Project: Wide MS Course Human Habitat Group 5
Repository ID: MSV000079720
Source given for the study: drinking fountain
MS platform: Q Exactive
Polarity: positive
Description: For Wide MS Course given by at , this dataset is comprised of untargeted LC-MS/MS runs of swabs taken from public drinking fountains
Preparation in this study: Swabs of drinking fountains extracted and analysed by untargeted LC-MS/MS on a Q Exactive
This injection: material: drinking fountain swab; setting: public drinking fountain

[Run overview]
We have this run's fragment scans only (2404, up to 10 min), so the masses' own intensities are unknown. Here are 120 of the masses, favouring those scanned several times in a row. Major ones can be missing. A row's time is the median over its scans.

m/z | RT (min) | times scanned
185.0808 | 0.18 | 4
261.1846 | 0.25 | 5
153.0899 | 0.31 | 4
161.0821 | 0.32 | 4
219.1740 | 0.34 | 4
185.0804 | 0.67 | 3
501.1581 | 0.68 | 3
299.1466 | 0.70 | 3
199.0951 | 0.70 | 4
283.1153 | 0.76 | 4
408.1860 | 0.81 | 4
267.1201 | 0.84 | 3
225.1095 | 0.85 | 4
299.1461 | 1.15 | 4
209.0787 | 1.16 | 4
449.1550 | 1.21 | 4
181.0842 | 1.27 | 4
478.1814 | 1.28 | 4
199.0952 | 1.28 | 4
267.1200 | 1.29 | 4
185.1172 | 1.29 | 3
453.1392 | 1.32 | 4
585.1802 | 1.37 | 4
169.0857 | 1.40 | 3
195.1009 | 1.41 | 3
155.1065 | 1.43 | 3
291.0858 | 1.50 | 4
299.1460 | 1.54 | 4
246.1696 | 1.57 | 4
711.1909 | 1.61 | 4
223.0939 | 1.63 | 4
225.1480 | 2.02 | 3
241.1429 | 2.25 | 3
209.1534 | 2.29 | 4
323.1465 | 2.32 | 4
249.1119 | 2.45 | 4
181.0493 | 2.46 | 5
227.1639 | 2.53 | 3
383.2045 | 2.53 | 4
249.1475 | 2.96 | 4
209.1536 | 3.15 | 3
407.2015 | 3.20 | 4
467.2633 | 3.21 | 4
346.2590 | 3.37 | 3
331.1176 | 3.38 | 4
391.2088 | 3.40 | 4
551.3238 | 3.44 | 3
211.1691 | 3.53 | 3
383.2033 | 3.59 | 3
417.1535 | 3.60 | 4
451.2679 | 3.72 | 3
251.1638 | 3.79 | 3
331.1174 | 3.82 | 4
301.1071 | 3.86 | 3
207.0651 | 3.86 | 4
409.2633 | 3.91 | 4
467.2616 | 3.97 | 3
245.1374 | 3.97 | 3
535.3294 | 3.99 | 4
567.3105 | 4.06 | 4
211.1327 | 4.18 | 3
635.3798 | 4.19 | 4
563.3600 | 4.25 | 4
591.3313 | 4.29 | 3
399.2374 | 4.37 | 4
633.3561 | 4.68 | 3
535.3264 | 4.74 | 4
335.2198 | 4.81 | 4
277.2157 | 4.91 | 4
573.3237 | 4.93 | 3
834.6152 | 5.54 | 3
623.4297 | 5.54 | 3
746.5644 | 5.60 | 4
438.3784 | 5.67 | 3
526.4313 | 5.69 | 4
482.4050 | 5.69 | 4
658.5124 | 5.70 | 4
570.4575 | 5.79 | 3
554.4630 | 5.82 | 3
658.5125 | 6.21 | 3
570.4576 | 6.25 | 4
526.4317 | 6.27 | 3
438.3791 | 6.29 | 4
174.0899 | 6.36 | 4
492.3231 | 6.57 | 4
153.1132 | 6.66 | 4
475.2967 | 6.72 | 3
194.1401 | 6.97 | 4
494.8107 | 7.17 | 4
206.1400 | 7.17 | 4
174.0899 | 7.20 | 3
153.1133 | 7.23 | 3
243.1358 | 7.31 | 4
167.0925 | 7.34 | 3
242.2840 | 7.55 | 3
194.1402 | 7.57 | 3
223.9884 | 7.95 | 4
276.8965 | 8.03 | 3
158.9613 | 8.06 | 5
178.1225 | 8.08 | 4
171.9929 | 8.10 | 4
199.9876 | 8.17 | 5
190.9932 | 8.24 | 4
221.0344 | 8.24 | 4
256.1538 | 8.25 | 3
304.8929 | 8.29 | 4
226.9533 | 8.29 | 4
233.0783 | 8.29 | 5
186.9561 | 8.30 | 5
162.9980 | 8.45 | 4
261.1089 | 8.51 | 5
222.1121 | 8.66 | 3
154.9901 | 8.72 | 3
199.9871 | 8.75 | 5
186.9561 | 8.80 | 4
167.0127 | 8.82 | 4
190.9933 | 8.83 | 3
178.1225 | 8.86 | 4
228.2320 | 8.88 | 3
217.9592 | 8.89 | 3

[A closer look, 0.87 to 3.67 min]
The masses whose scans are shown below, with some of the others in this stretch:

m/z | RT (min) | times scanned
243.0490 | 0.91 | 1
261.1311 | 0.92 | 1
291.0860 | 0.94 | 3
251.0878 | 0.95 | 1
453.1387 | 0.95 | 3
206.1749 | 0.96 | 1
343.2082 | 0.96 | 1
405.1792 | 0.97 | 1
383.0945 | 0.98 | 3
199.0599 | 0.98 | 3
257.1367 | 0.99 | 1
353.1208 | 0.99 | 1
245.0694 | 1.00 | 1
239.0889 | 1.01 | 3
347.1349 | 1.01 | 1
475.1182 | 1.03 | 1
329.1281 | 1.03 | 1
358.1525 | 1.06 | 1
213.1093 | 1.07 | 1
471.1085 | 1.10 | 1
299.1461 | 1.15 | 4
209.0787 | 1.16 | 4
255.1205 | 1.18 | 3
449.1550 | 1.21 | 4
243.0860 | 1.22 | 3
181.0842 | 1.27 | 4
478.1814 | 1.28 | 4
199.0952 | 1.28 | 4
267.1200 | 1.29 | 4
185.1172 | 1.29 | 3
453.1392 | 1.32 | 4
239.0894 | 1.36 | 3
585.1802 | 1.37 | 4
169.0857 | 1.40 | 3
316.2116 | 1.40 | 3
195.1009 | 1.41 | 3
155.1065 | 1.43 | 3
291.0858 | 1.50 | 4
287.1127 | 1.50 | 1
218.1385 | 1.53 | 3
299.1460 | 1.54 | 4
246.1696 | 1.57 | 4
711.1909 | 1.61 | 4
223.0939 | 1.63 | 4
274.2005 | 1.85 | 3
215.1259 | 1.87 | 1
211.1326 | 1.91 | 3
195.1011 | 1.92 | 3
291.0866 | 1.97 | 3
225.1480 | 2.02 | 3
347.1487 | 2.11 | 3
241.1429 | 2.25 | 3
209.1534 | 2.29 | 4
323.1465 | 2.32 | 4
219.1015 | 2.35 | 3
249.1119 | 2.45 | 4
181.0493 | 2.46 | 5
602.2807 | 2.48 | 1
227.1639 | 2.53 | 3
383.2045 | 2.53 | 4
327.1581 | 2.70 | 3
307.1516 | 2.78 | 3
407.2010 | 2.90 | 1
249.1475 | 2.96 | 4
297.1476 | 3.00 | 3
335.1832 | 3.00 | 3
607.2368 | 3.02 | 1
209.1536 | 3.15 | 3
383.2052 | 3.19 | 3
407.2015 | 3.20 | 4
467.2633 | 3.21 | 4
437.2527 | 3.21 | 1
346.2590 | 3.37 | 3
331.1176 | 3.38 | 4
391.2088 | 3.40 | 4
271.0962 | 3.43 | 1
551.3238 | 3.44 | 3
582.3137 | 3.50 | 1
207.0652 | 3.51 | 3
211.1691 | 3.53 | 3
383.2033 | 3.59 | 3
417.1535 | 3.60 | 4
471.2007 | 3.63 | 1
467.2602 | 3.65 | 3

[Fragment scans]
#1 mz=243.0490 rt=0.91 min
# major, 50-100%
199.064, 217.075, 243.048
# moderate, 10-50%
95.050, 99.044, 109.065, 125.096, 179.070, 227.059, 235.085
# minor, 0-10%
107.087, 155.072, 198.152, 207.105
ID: Fragments with one fitting formula: 109.065 C7H9O+, 99.044 C5H7O2+, 95.050 C6H7O+. No confident formula. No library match.

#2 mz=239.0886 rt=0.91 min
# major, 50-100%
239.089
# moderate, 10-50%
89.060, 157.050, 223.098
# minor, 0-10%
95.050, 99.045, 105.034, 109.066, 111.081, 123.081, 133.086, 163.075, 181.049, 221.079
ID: Ion formula probably C10H16NaO5+. This scan alone may not settle the call.

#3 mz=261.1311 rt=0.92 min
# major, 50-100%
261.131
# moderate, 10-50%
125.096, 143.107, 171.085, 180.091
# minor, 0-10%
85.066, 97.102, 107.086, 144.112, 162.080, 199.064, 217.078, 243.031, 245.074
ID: Ion formula C10H22NaO6+; adduct and structure open. Another ion of the same compound would help confirm this.

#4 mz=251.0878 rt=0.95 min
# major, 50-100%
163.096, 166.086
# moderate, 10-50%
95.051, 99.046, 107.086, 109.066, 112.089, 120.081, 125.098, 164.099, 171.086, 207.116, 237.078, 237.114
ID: Fragments with one fitting formula: 107.086 C8H11+. No confident formula. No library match.

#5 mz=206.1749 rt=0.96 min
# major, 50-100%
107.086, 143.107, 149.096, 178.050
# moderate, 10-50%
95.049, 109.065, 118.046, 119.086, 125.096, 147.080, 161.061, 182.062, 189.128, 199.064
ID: Ion C10H24NO3+, likely [M+NH4]+ of C10H20O3; structure open. Much of the strong signal is not assigned to this ion.

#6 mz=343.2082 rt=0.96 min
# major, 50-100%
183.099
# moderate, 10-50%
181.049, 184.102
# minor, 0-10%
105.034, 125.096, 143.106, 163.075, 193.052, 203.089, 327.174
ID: Ion formula probably C16H32NaO6+.
Peaks:
m/z 105.034 C7H5O+
m/z 163.075 C10H11O2+
m/z 183.099 C8H16NaO3+ loss of C8H16O3
m/z 203.089 C7H16NaO5+ loss of C9H16O

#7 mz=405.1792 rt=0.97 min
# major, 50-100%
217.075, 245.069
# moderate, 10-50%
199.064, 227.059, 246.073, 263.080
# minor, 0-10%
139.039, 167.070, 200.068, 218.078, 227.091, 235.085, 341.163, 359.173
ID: Ranked ion formulas (unconfirmed): C16H29N4O6S+, score 0.16. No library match.

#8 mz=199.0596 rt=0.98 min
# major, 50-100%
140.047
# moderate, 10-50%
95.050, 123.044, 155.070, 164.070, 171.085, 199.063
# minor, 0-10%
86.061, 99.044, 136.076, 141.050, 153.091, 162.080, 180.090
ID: [M+H]+ of C9H10O5; a weak lead is Syringic acid, COc1cc(C(=O)O)cc(OC)c1O or something close to it.
Structure candidates for C9H10O5 [M+H]+, most likely first:
Syringic acid, COc1cc(C(=O)O)cc(OC)c1O: 0.27
3-Hydroxy-4,5-dimethoxybenzoic acid, COc1cc(C(=O)O)cc(O)c1OC: 0.16
something else: 0.57
Peaks:
m/z 95.050 C6H7O+ loss of C3H4O4
m/z 99.044 C5H7O2+ loss of C4H4O3
m/z 123.044 C7H7O2+ loss of C2H4O3
m/z 140.047 C7H8O3+•
m/z 155.070 C8H11O3+ loss of CO2

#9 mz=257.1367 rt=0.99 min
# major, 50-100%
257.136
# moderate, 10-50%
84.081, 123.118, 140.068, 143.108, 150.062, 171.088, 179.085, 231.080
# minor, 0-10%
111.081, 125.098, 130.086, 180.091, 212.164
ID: Fragments with one fitting formula: 111.081 C7H11O+, 84.081 C5H10N+. Often a marker: 84.081 (lysine or pipecolate immonium); isomers are possible. No confident formula. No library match.

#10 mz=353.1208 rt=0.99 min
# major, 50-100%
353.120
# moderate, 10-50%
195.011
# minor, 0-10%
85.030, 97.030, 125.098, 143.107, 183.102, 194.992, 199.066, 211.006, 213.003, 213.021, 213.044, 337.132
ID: Ion formula probably C15H22NaO8+. This scan alone may not settle the call.

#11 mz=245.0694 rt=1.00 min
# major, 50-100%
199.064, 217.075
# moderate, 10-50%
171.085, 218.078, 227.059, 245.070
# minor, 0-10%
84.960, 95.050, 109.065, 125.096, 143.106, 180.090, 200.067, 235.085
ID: Likely metal adduct ion.

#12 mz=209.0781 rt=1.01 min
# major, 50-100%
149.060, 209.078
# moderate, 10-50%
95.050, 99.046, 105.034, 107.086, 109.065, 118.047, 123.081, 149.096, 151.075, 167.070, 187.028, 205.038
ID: Ion formula C9H14NaO4+; adduct and structure open. Another ion of the same compound would help confirm this.

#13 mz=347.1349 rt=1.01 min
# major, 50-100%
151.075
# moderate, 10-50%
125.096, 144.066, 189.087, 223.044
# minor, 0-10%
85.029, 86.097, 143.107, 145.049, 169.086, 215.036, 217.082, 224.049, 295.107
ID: Fragments with one fitting formula: 144.066 C6H10NO3+, 143.107 C8H15O2+, 86.097 C5H12N+, 85.029 C4H5O2+. No confident formula. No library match.

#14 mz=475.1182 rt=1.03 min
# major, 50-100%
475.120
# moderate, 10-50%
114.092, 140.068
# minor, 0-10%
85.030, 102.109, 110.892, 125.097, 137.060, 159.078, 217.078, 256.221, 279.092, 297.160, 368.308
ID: Ion formula probably C21H24NaO11+. Another ion of the same compound would help confirm this.

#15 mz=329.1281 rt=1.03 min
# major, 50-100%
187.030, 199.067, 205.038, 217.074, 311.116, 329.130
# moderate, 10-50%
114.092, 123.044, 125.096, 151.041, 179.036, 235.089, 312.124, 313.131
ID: Fragments with one fitting formula: 123.044 C7H7O2+, 114.092 C6H12NO+. No confident formula. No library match.

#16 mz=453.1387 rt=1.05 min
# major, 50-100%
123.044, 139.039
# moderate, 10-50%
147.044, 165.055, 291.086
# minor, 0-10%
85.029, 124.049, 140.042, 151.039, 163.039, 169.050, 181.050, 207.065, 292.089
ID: [M+H]+ of C21H24O11; a weak lead is Catechin 7-O-glucopyranoside, OCC1OC(Oc2cc(O)c3c(c2)OC(c2ccc(O)c(O)c2)C(O)C3)C(O)C(O)C1O or something close to it.
Peaks:
m/z 85.029 C4H5O2+
m/z 123.044 C7H7O2+
m/z 139.039 C7H7O3+
m/z 147.044 C9H7O2+
m/z 151.039 C8H7O3+
m/z 163.039 C9H7O3+
m/z 165.055 C9H9O3+
m/z 207.065 C11H11O4+
m/z 291.086 C15H15O6+ loss of C6H10O5

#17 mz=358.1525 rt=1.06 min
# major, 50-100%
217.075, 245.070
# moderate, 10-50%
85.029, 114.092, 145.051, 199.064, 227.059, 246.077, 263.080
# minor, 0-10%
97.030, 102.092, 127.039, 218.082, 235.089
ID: Fragments with one fitting formula: 127.039 C6H7O3+, 114.092 C6H12NO+, 102.092 C5H12NO+, 85.029 C4H5O2+. No confident formula. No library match.

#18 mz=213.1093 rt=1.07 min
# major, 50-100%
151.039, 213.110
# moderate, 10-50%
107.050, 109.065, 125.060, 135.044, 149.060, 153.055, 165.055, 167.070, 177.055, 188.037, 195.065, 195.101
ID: Ion formula probably C9H18NaO4+. The call may need more than this one scan.

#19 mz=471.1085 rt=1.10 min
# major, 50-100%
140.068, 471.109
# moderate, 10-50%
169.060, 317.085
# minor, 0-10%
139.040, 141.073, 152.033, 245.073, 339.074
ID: Ion formula probably C18H24NaO13+. Another ion of the same compound would help confirm this.

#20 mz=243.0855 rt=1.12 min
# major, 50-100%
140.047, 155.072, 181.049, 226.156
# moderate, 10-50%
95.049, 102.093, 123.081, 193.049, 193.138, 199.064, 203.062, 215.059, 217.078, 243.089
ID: Ion formula probably C11H15O6+. This scan alone may not settle the call.

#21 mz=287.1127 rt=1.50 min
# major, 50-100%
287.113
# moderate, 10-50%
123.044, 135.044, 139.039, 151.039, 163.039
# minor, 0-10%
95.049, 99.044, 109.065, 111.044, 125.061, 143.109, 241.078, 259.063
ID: Ion formula probably C13H19O7+.
Peaks:
m/z 95.049 C6H7O+ loss of C7H12O6
m/z 99.044 C5H7O2+ loss of C8H12O5
m/z 109.065 C7H9O+ loss of C6H10O6
m/z 111.044 C6H7O2+ loss of C7H12O5
m/z 123.044 C7H7O2+ loss of C6H12O5
m/z 135.044 C8H7O2+ loss of C5H12O5
m/z 139.039 C7H7O3+ loss of C6H12O4
m/z 151.039 C8H7O3+ loss of C5H12O4
m/z 287.113 precursor

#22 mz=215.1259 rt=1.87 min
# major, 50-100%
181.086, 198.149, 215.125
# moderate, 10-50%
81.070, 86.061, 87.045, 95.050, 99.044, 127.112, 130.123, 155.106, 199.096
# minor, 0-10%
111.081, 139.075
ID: Fragments with one fitting formula: 127.112 C8H15O+. No confident formula. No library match.

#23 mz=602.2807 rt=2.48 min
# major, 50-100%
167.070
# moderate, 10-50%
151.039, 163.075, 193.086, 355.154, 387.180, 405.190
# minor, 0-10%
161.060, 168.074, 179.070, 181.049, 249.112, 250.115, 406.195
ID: [M+NH4]+ of C28H40O13; a weak lead is COc1cc(CC(CO)C(COC2OC(CO)C(O)C(O)C2O)Cc2cc(OC)c(O)c(OC)c2)cc(OC)c1O or something close to it. Class: Lignan glycosides.
Structure candidates for C28H40O13 [M+NH4]+, most likely first:
COc1cc(CC(CO)C(COC2OC(CO)C(O)C(O)C2O)Cc2cc(OC)c(O)c(OC)c2)cc(OC)c1O: 0.23
COCC(Cc1cc(OC)c(O)c(OC)c1)C(COC1OC(CO)C(O)C(O)C1O)Cc1cc(O)c(O)c(OC)c1: 0.04
COc1cc(CC(CO)C(CO)Cc2cc(OC)c(OC3OC(CO)C(O)C(O)C3O)c(OC)c2)cc(OC)c1O: 0.03
something else: 0.70
Peaks:
m/z 151.039 C8H7O3+
m/z 161.060 C10H9O2+
m/z 163.075 C10H11O2+
m/z 167.070 C9H11O3+
m/z 179.070 C10H11O3+
m/z 181.049 C9H9O4+
m/z 193.086 C11H13O3+
m/z 249.112 C14H17O4+
m/z 405.190 C22H29O7+ loss of C6H15NO6

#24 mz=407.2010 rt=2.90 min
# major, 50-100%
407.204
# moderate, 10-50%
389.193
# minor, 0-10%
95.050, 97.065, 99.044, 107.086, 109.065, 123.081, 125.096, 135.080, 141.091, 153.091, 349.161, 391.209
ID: Ranked ion formulas (unconfirmed): C17H31N2O9+, score 0.75. The first would be C17H30N2O9 as [M+H]+. Assuming C17H31N2O9+: assigned ions: 389.193 C17H29N2O8+, 349.161 C14H25N2O8+, 141.091 C8H13O2+, 109.065 C7H9O+, 107.086 C8H11+, 99.044 C5H7O2+, 97.065 C6H9O+, 95.050 C6H7O+. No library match.

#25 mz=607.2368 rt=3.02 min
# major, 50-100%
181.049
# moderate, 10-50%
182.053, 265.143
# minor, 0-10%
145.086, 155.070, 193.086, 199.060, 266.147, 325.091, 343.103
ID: Ion C30H39O13+, likely [M+H]+ of C30H38O13; structure open.
Peaks:
m/z 155.070 C8H11O3+
m/z 181.049 C9H9O4+
m/z 193.086 C11H13O3+
m/z 199.060 C9H11O5+
m/z 265.143 C15H21O4+
m/z 325.091 C15H17O8+

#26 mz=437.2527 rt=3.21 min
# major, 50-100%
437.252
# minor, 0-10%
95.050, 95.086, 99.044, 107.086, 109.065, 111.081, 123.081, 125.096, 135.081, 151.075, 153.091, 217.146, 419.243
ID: Best formula C24H36O7 as [M+H]+; not identified further.
Peaks:
m/z 95.050 C6H7O+
m/z 95.086 C7H11+
m/z 99.044 C5H7O2+
m/z 107.086 C8H11+
m/z 109.065 C7H9O+
m/z 111.081 C7H11O+
m/z 151.075 C9H11O2+
m/z 419.243 C24H35O6+ loss of H2O
m/z 437.252 precursor

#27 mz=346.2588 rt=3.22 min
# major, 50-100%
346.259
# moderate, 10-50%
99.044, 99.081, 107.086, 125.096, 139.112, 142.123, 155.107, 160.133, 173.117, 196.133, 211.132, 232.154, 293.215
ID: Formula C18H35NO5 ([M+H]+), rings plus double bonds: 2. No structure assigned.
Peaks:
m/z 99.044 C5H7O2+
m/z 99.081 C6H11O+
m/z 107.086 C8H11+
m/z 139.112 C9H15O+
m/z 142.123 C8H16NO+
m/z 155.107 C9H15O2+ loss of C9H21NO3
m/z 160.133 C8H18NO2+ loss of C10H18O3
m/z 173.117 C9H17O3+ loss of C9H19NO2
m/z 232.154 C11H22NO4+ loss of C7H14O
m/z 346.259 precursor

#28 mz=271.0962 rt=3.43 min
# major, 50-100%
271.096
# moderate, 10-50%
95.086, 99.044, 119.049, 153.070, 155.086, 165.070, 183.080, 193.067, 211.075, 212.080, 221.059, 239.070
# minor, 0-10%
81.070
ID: Ion formula C16H15O4+; adduct and structure open.
Peaks:
m/z 81.070 C6H9+ loss of C10H6O4
m/z 99.044 C5H7O2+ loss of C11H8O2
m/z 119.049 C8H7O+ loss of C8H8O3
m/z 153.070 C12H9+ loss of C4H6O4
m/z 155.086 C12H11+ loss of C4H4O4
m/z 165.070 C13H9+ loss of C3H6O4
m/z 183.080 C13H11O+ loss of C3H4O3
m/z 211.075 C14H11O2+ loss of C2H4O2
m/z 221.059 C15H9O2+
m/z 239.070 C15H11O3+ loss of CH4O
m/z 271.096 precursor

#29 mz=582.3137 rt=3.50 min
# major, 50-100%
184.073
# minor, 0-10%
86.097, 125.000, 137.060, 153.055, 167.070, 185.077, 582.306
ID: Fragments with one fitting formula: 86.097 C5H12N+. Ranked ion formulas (unconfirmed): C30H45N3NaO7+, score 0.08. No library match.

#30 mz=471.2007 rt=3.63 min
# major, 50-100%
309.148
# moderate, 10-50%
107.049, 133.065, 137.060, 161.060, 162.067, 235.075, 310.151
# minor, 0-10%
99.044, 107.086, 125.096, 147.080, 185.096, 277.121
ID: Ion formula probably C26H31O8+.
Peaks:
m/z 99.044 C5H7O2+
m/z 107.049 C7H7O+
m/z 107.086 C8H11+
m/z 133.065 C9H9O+
m/z 137.060 C8H9O2+
m/z 147.080 C10H11O+
m/z 161.060 C10H9O2+
m/z 162.067 C10H10O2+•
m/z 185.096 C13H13O+
m/z 235.075 C16H11O2+
m/z 277.121 C19H17O2+ loss of C7H14O6
m/z 309.148 C20H21O3+ loss of C6H10O5

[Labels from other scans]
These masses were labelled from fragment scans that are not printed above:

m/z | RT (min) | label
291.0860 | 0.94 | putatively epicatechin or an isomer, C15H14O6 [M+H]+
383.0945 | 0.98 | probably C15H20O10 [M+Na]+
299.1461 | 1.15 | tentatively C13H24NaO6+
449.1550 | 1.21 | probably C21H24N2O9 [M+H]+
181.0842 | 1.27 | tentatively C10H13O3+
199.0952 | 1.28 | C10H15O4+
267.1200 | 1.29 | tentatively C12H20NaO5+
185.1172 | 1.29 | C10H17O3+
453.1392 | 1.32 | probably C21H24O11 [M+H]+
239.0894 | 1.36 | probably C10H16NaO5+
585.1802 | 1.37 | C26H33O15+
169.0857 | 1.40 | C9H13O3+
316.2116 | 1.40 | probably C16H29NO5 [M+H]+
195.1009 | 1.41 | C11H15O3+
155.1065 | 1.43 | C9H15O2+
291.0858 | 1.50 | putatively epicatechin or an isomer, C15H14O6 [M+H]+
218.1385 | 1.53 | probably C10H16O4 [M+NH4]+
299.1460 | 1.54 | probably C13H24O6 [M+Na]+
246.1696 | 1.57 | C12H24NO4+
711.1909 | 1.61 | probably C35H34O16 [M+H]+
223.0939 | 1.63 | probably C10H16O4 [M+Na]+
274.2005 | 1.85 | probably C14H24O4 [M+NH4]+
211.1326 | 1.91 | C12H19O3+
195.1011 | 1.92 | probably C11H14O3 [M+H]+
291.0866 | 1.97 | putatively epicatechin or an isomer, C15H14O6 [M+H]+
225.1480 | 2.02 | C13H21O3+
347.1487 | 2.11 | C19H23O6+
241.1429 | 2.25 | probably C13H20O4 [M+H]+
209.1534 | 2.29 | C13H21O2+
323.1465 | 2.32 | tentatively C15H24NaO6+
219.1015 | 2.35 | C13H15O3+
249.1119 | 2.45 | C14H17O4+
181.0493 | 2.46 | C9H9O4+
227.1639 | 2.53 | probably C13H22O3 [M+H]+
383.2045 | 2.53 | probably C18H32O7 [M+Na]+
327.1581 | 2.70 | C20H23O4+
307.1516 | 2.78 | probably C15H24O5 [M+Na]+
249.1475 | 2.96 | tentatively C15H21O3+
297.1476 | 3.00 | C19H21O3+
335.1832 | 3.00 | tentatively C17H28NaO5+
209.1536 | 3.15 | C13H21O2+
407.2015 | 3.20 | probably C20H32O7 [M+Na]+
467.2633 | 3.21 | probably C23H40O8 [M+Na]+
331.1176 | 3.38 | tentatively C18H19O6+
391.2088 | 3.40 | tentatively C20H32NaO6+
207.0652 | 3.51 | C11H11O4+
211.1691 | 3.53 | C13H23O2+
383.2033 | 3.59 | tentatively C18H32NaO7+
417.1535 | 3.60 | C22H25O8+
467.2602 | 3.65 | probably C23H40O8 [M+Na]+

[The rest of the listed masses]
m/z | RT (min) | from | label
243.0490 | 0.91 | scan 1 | unassigned
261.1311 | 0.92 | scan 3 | probably C10H22NaO6+
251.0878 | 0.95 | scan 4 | unassigned
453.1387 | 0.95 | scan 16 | tentatively Catechin 7-O-glucopyranoside or an isomer, C21H24O11 [M+H]+
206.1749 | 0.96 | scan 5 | probably C10H20O3 [M+NH4]+ (the spectrum may be mixed)
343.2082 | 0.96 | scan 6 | tentatively C16H32NaO6+
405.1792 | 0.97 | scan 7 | unassigned
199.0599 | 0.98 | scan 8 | tentatively Syringic acid or an isomer, C9H10O5 [M+H]+
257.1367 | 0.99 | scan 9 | unassigned
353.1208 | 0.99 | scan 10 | tentatively C15H22NaO8+
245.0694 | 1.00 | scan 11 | probably a metal adduct ion
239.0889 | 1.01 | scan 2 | tentatively C10H16NaO5+
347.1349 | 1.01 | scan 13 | unassigned
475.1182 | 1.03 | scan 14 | tentatively C21H24NaO11+
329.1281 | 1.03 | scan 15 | unassigned
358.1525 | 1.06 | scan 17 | unassigned
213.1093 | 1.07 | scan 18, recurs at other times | tentatively C9H18NaO4+ (perhaps background, or a peak's tail)
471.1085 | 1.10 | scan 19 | tentatively C18H24NaO13+
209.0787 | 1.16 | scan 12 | probably C9H14NaO4+
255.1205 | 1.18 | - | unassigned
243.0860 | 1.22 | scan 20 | tentatively C11H15O6+
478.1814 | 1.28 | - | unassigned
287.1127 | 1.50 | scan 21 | tentatively C13H19O7+
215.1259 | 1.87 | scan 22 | unassigned
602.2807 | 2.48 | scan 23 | tentatively COc1cc(CC(CO)C(COC2OC(CO)C(O)C(O)C2O)Cc2cc(OC)c(O)c(OC)c2)cc(OC)c1O or an isomer, C28H40O13 [M+NH4]+
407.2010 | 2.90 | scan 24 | unassigned
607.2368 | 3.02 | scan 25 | probably C30H38O13 [M+H]+
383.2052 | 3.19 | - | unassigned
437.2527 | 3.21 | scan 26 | probably C24H36O7 [M+H]+
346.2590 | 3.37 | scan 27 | probably C18H35NO5 [M+H]+
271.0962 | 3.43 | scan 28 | C16H15O4+
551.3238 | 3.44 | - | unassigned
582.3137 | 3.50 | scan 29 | unassigned
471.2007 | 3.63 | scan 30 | tentatively C26H31O8+